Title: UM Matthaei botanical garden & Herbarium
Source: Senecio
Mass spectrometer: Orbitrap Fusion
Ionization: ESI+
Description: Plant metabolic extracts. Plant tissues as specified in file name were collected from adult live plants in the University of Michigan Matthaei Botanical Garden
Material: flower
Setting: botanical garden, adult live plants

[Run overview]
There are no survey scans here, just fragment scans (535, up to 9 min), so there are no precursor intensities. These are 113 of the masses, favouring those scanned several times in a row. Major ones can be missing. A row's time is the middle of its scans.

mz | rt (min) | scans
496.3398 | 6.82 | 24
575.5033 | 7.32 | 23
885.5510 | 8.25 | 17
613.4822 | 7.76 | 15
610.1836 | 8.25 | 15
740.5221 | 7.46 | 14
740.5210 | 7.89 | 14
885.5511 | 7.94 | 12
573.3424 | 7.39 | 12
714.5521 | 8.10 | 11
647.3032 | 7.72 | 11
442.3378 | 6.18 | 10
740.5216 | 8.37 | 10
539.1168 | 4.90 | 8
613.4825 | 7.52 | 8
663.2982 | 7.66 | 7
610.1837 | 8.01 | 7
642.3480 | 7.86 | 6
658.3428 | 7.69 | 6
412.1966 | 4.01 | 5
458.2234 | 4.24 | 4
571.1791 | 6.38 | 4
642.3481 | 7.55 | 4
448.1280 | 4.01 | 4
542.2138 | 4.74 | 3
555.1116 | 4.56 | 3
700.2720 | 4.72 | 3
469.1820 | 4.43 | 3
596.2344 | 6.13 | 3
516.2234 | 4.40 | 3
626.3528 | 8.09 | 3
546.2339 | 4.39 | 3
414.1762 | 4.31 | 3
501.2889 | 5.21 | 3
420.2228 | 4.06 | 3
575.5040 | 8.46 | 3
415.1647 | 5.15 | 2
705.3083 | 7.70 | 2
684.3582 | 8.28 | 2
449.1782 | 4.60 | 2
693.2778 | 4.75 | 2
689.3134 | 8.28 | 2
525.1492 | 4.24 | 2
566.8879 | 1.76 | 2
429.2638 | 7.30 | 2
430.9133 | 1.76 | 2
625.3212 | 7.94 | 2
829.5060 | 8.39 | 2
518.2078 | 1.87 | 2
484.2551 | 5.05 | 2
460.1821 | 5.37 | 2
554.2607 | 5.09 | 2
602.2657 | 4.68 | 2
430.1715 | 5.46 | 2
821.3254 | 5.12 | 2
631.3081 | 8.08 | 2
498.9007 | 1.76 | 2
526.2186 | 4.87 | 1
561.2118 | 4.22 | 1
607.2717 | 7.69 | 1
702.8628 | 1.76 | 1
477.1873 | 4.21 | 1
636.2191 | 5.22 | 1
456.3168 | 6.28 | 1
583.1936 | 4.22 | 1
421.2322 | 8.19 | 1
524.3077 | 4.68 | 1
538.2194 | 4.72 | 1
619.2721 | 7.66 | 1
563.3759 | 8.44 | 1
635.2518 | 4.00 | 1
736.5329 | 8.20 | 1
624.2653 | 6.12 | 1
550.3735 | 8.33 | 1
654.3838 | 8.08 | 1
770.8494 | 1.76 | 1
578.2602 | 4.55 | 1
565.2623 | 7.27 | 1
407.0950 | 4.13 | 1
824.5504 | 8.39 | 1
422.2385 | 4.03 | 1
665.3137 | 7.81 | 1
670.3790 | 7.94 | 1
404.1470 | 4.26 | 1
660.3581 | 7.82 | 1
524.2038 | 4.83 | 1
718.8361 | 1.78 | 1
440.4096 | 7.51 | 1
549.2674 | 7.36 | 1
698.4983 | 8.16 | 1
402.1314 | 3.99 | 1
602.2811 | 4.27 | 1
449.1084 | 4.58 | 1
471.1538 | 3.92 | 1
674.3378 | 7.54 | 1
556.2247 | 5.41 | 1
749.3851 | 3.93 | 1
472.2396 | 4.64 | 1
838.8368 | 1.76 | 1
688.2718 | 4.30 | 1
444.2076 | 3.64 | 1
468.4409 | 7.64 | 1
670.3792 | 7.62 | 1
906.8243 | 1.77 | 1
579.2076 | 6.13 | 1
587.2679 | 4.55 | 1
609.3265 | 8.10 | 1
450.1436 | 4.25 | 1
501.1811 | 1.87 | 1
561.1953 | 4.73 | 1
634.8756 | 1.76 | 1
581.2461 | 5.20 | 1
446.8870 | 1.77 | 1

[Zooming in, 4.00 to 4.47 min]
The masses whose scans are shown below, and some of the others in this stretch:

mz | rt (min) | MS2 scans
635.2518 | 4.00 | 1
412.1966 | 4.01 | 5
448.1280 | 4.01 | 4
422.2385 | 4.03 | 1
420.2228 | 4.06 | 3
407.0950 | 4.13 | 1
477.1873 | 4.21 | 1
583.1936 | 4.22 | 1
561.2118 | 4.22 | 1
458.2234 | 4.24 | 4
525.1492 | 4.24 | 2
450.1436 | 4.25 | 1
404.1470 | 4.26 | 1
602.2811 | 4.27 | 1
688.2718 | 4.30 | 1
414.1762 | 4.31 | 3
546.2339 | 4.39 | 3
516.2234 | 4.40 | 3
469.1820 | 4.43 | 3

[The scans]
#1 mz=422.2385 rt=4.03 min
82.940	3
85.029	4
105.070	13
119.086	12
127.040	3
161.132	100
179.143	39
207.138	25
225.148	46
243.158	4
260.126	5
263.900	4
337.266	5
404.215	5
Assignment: Likely formula C19H32O9 ([M+NH4]+, ion C19H36NO9+). Confidence 0.98.
Peak formulas, by exact mass: 243.158 C13H23O4+; 225.148 C13H21O3+; 207.138 C13H19O2+; 179.143 C12H19O+; 161.132 C12H17+; 119.086 C9H11+; 105.070 C8H9+; 85.029 C4H5O2+

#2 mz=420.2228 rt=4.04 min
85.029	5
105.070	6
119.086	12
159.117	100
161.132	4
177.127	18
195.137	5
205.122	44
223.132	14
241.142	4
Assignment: Likely formula C19H30O9 ([M+NH4]+, ion C19H34NO9+). Confidence 0.98.
Peak formulas, by exact mass: 223.132 C13H19O3+; 205.122 C13H17O2+; 195.137 C12H19O2+; 177.127 C12H17O+; 161.132 C12H17+; 159.117 C12H15+; 119.086 C9H11+; 105.070 C8H9+; 85.029 C4H5O2+

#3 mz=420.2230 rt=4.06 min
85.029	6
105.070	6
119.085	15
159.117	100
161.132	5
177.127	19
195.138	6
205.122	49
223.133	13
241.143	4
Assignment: Likely formula C19H30O9 ([M+NH4]+, ion C19H34NO9+). Confidence 0.98.
Peak formulas, by exact mass: 241.143 C13H21O4+; 223.133 C13H19O3+; 205.122 C13H17O2+; 195.138 C12H19O2+; 177.127 C12H17O+; 161.132 C12H17+; 159.117 C12H15+; 119.085 C9H11+; 105.070 C8H9+; 85.029 C4H5O2+

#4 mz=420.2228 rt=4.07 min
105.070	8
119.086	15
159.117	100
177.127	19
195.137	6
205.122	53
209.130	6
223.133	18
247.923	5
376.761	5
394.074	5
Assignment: Likely formula C19H30O9 ([M+NH4]+, ion C19H34NO9+). Confidence 0.96.
Peak formulas, by exact mass: 223.133 C13H19O3+; 205.122 C13H17O2+; 195.137 C12H19O2+; 177.127 C12H17O+; 159.117 C12H15+; 119.086 C9H11+; 105.070 C8H9+

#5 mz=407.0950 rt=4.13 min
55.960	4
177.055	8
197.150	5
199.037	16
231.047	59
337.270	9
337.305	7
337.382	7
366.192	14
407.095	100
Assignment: Ion formula probably C17H20NaO10+. Confidence 0.71.
Peak formulas, by exact mass: 407.095 C17H20NaO10+ precursor; 231.047 C7H12NaO7+; 199.037 C10H8NaO3+; 177.055 C10H9O3+

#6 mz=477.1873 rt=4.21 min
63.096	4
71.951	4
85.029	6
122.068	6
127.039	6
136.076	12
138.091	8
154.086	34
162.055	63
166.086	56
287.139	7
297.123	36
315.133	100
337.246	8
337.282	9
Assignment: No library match. Formula candidates: C23H29N2O9+, score 0.50. Top candidate: [M+H]+ of C23H28N2O9. Assuming C23H29N2O9+: assigned product ions: 315.133 C17H19N2O4+, 297.123 C17H17N2O3+, 287.139 C16H19N2O3+, 166.086 C9H12NO2+, 162.055 C9H8NO2+, 154.086 C8H12NO2+, 138.091 C8H12NO+, 136.076 C8H10NO+, 127.039 C6H7O3+, 85.029 C4H5O2+. Mass differences fit C6H10O5 to 315.133, C6H12O6 to 297.123.

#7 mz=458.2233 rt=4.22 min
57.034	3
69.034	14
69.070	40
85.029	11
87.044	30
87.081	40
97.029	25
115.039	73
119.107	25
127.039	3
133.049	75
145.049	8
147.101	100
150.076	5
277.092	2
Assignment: Likely formula C18H32O12 ([M+NH4]+, ion C18H36NO12+). Confidence 0.99.
Peak formulas, by exact mass: 150.076 C5H12NO4+; 147.101 C7H15O3+; 145.049 C6H9O4+; 133.049 C5H9O4+; 119.107 C6H15O2+; 115.039 C5H7O3+; 97.029 C5H5O2+; 87.081 C5H11O+; 87.044 C4H7O2+; 85.029 C4H5O2+; 69.070 C5H9+; 69.034 C4H5O+

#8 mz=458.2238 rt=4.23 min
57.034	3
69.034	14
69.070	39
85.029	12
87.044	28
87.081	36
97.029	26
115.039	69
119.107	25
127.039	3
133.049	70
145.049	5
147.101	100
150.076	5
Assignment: Likely formula C18H32O12 ([M+NH4]+, ion C18H36NO12+). Confidence 0.99.
Peak formulas, by exact mass: 150.076 C5H12NO4+; 147.101 C7H15O3+; 145.049 C6H9O4+; 133.049 C5H9O4+; 119.107 C6H15O2+; 115.039 C5H7O3+; 97.029 C5H5O2+; 87.081 C5H11O+; 87.044 C4H7O2+; 85.029 C4H5O2+; 69.070 C5H9+; 69.034 C4H5O+

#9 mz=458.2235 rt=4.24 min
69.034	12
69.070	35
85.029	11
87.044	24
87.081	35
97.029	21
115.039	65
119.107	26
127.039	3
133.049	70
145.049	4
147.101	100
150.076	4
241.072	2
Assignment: Likely formula C18H32O12 ([M+NH4]+, ion C18H36NO12+). Confidence 0.99.
Peak formulas, by exact mass: 147.101 C7H15O3+; 133.049 C5H9O4+; 119.107 C6H15O2+; 115.039 C5H7O3+; 97.029 C5H5O2+; 87.081 C5H11O+; 87.044 C4H7O2+; 85.029 C4H5O2+; 69.070 C5H9+; 69.034 C4H5O+

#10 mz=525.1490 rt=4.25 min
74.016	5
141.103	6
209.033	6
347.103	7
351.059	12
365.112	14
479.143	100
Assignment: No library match. Formula candidates: C19H30N2O13P+, score 0.10. Mass differences fit CH2O2 to 479.143. By mass alone: 141.103 C7H13N2O+.

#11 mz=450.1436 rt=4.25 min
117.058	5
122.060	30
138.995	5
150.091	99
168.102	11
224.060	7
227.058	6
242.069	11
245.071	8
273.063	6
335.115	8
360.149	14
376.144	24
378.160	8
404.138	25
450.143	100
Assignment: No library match. No formula scored well. Mass differences fit CH2O2 to 404.138, C2H2O3 to 376.144.

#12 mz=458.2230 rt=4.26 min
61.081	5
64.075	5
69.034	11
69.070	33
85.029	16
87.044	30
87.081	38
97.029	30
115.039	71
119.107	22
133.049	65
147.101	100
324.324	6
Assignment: Likely formula C18H32O12 ([M+NH4]+, ion C18H36NO12+). Confidence 0.98. Likely class: Fatty Acyls.
Peak formulas, by exact mass: 147.101 C7H15O3+; 133.049 C5H9O4+; 119.107 C6H15O2+; 115.039 C5H7O3+; 97.029 C5H5O2+; 87.081 C5H11O+; 87.044 C4H7O2+; 85.029 C4H5O2+; 69.070 C5H9+; 69.034 C4H5O+

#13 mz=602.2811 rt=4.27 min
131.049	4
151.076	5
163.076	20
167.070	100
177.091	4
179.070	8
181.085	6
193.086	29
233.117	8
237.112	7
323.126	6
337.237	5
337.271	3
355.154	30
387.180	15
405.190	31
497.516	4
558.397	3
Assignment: Tentatively COc1cc(CC(CO)C(COC2OC(CO)C(O)C(O)C2O)Cc2cc(OC)c(O)c(OC)c2)cc(OC)c1O or a related isomer (C28H40O13, [M+NH4]+). Confidence 0.51.
Possible structures for C28H40O13 [M+NH4]+ (probability): 0.23 COc1cc(CC(CO)C(COC2OC(CO)C(O)C(O)C2O)Cc2cc(OC)c(O)c(OC)c2)cc(OC)c1O; 0.04 COCC(Cc1cc(OC)c(O)c(OC)c1)C(COC1OC(CO)C(O)C(O)C1O)Cc1cc(O)c(O)c(OC)c1; 0.03 COc1cc(CC(CO)C(CO)Cc2cc(OC)c(OC3OC(CO)C(O)C(O)C3O)c(OC)c2)cc(OC)c1O; 0.70 something else
Peak formulas, by exact mass: 405.190 C22H29O7+; 337.237 C20H33O4+; 323.126 C20H19O4+; 237.112 C13H17O4+; 233.117 C14H17O3+; 193.086 C11H13O3+; 181.085 C10H13O3+; 179.070 C10H11O3+; 177.091 C11H13O2+; 167.070 C9H11O3+; 163.076 C10H11O2+; 151.076 C9H11O2+

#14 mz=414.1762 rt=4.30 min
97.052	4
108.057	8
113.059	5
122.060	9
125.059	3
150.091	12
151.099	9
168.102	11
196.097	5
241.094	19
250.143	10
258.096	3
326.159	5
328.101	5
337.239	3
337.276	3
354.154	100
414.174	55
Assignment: Ion formula probably C19H28NO9+. Confidence 0.69.
Peak formulas, by exact mass: 414.174 C19H28NO9+ precursor; 354.154 C17H24NO7+ (C2H4O2 lost); 326.159 C16H24NO6+ (C3H4O3 lost); 250.143 C14H20NO3+; 241.094 C11H15NO5+•; 196.097 C10H14NO3+; 168.102 C9H14NO2+; 150.091 C9H12NO+; 122.060 C7H8NO+; 113.059 C6H9O2+

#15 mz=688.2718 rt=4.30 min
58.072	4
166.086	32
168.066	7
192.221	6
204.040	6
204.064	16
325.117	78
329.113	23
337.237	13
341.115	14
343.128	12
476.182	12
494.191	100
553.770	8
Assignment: Ion formula probably C33H42N3O13+. Confidence 0.72.
Peak formulas, by exact mass: 494.191 C26H28N3O7+; 476.182 C26H26N3O6+; 343.128 C18H19N2O5+; 341.115 C18H17N2O5+; 337.237 C20H33O4+; 329.113 C17H17N2O5+; 325.117 C18H17N2O4+; 204.040 C9H6N3O3+; 168.066 C8H10NO3+; 166.086 C9H12NO2+

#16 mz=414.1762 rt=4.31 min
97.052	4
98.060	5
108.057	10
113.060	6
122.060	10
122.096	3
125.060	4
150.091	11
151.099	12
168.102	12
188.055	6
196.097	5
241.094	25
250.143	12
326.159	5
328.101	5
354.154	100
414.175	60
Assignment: Ion formula probably C19H28NO9+. Confidence 0.69.
Peak formulas, by exact mass: 414.175 C19H28NO9+ precursor; 354.154 C17H24NO7+ (C2H4O2 lost); 326.159 C16H24NO6+ (C3H4O3 lost); 250.143 C14H20NO3+; 241.094 C11H15NO5+•; 196.097 C10H14NO3+; 188.055 C7H10NO5+; 168.102 C9H14NO2+; 151.099 C9H13NO+•; 150.091 C9H12NO+; 125.060 C7H9O2+; 122.060 C7H8NO+; 113.060 C6H9O2+; 108.057 C7H8O+•; 98.060 C5H8NO+

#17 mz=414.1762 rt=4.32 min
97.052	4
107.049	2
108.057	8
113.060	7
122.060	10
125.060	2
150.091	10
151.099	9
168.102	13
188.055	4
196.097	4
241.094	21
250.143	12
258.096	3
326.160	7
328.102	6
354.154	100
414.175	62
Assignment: Ion formula probably C19H28NO9+. Confidence 0.69.
Peak formulas, by exact mass: 414.175 C19H28NO9+ precursor; 354.154 C17H24NO7+ (C2H4O2 lost); 328.102 C14H18NO8+ (C5H10O lost); 326.160 C16H24NO6+ (C3H4O3 lost); 250.143 C14H20NO3+; 241.094 C11H15NO5+•; 196.097 C10H14NO3+; 188.055 C7H10NO5+; 168.102 C9H14NO2+; 150.091 C9H12NO+; 122.060 C7H8NO+; 113.060 C6H9O2+

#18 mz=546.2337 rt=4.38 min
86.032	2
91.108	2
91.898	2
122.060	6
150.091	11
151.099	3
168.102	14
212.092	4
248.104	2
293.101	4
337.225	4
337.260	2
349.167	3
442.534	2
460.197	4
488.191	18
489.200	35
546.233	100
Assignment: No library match. Formula candidates: C28H36NO10+, score 0.77. Assuming C28H36NO10+: peaks explained: 488.191 C25H30NO9+, 460.197 C24H30NO8+, 349.167 C19H25O6+, 293.101 C15H17O6+, 212.092 C10H14NO4+, 168.102 C9H14NO2+, 150.091 C9H12NO+.

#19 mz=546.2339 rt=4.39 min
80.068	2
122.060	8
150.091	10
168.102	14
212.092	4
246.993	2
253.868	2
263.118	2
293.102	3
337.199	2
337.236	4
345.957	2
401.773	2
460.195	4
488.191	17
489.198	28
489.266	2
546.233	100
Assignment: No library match. No formula scored well. By mass alone: 122.060 C7H8NO+.

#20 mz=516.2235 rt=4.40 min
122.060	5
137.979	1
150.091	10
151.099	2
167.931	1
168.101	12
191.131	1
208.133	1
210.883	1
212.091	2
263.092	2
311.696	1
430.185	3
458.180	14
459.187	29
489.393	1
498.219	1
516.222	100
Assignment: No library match. Formula candidates: C27H34NO9+, score 0.75. Assuming C27H34NO9+: assigned ions: 458.180 C24H28NO8+, 430.185 C23H28NO7+, 263.092 C14H15O5+, 212.091 C10H14NO4+, 208.133 C12H18NO2+, 168.101 C9H14NO2+, 150.091 C9H12NO+.

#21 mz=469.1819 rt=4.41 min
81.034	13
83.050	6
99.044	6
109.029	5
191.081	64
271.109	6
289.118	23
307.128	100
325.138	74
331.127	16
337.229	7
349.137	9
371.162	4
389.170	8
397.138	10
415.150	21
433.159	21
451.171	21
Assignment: Ion formula probably C21H29N2O10+. Confidence 0.85.
Peak formulas, by exact mass: 451.171 C21H27N2O9+ (H2O lost); 433.159 C21H25N2O8+ (2 H2O lost); 415.150 C21H23N2O7+ (3 H2O lost); 397.138 C21H21N2O6+; 389.170 C20H25N2O6+ (CH4O4 lost); 371.162 C20H23N2O5+; 331.127 C14H21NO8+•; 325.138 C15H21N2O6+; 307.128 C15H19N2O5+; 289.118 C15H17N2O4+; 271.109 C15H15N2O3+; 191.081 C10H11N2O2+; 109.029 C6H5O2+; 99.044 C5H7O2+; 83.050 C5H7O+; 81.034 C5H5O+

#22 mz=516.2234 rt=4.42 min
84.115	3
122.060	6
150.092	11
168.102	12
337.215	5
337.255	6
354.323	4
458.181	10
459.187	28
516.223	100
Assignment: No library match. Formula candidates: C27H34NO9+, score 0.74. Assuming C27H34NO9+: assigned ions: 458.181 C24H28NO8+, 337.255 C24H33O+, 168.102 C9H14NO2+, 150.092 C9H12NO+.

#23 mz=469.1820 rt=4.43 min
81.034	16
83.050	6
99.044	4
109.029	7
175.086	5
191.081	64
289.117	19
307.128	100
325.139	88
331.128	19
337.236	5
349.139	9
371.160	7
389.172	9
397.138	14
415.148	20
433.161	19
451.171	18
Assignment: Ion formula probably C21H29N2O10+. Confidence 0.85.
Peak formulas, by exact mass: 451.171 C21H27N2O9+ (H2O lost); 433.161 C21H25N2O8+ (2 H2O lost); 397.138 C21H21N2O6+; 389.172 C20H25N2O6+ (CH4O4 lost); 371.160 C20H23N2O5+; 349.139 C17H21N2O6+; 331.128 C17H19N2O5+; 325.139 C15H21N2O6+; 307.128 C15H19N2O5+; 289.117 C15H17N2O4+; 191.081 C10H11N2O2+; 175.086 C10H11N2O+; 109.029 C6H5O2+; 99.044 C5H7O2+; 83.050 C5H7O+; 81.034 C5H5O+

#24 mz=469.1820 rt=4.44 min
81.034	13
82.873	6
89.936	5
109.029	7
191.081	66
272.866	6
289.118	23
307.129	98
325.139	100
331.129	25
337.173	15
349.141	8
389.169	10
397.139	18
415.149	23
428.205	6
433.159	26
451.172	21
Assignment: Ion formula probably C21H29N2O10+. Confidence 0.85.
Peak formulas, by exact mass: 451.172 C21H27N2O9+ (H2O lost); 433.159 C21H25N2O8+ (2 H2O lost); 415.149 C21H23N2O7+ (3 H2O lost); 397.139 C21H21N2O6+; 349.141 C17H21N2O6+; 331.129 C17H19N2O5+; 325.139 C15H21N2O6+; 307.129 C15H19N2O5+; 289.118 C15H17N2O4+; 191.081 C10H11N2O2+; 109.029 C6H5O2+; 81.034 C5H5O+

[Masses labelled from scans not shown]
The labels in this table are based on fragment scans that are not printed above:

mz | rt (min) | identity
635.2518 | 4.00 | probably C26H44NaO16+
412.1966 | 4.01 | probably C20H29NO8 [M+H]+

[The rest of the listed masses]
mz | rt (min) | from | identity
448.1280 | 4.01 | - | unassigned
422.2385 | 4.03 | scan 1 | probably C19H32O9 [M+NH4]+
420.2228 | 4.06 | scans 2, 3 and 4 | probably C19H30O9 [M+NH4]+
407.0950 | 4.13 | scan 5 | tentatively C17H20NaO10+
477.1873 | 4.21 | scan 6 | unassigned
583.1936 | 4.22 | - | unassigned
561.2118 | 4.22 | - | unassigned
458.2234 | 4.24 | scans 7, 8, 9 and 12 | probably C18H32O12 [M+NH4]+
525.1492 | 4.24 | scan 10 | unassigned
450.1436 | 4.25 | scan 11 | unassigned
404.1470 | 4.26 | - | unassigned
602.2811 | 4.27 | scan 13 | tentatively COc1cc(CC(CO)C(COC2OC(CO)C(O)C(O)C2O)Cc2cc(OC)c(O)c(OC)c2)cc(OC)c1O or an isomer, C28H40O13 [M+NH4]+
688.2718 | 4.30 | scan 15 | tentatively C33H42N3O13+
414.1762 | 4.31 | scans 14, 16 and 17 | tentatively C19H28NO9+
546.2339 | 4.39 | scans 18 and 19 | unassigned
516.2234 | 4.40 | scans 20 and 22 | unassigned
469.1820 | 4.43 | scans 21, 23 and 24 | tentatively C21H29N2O10+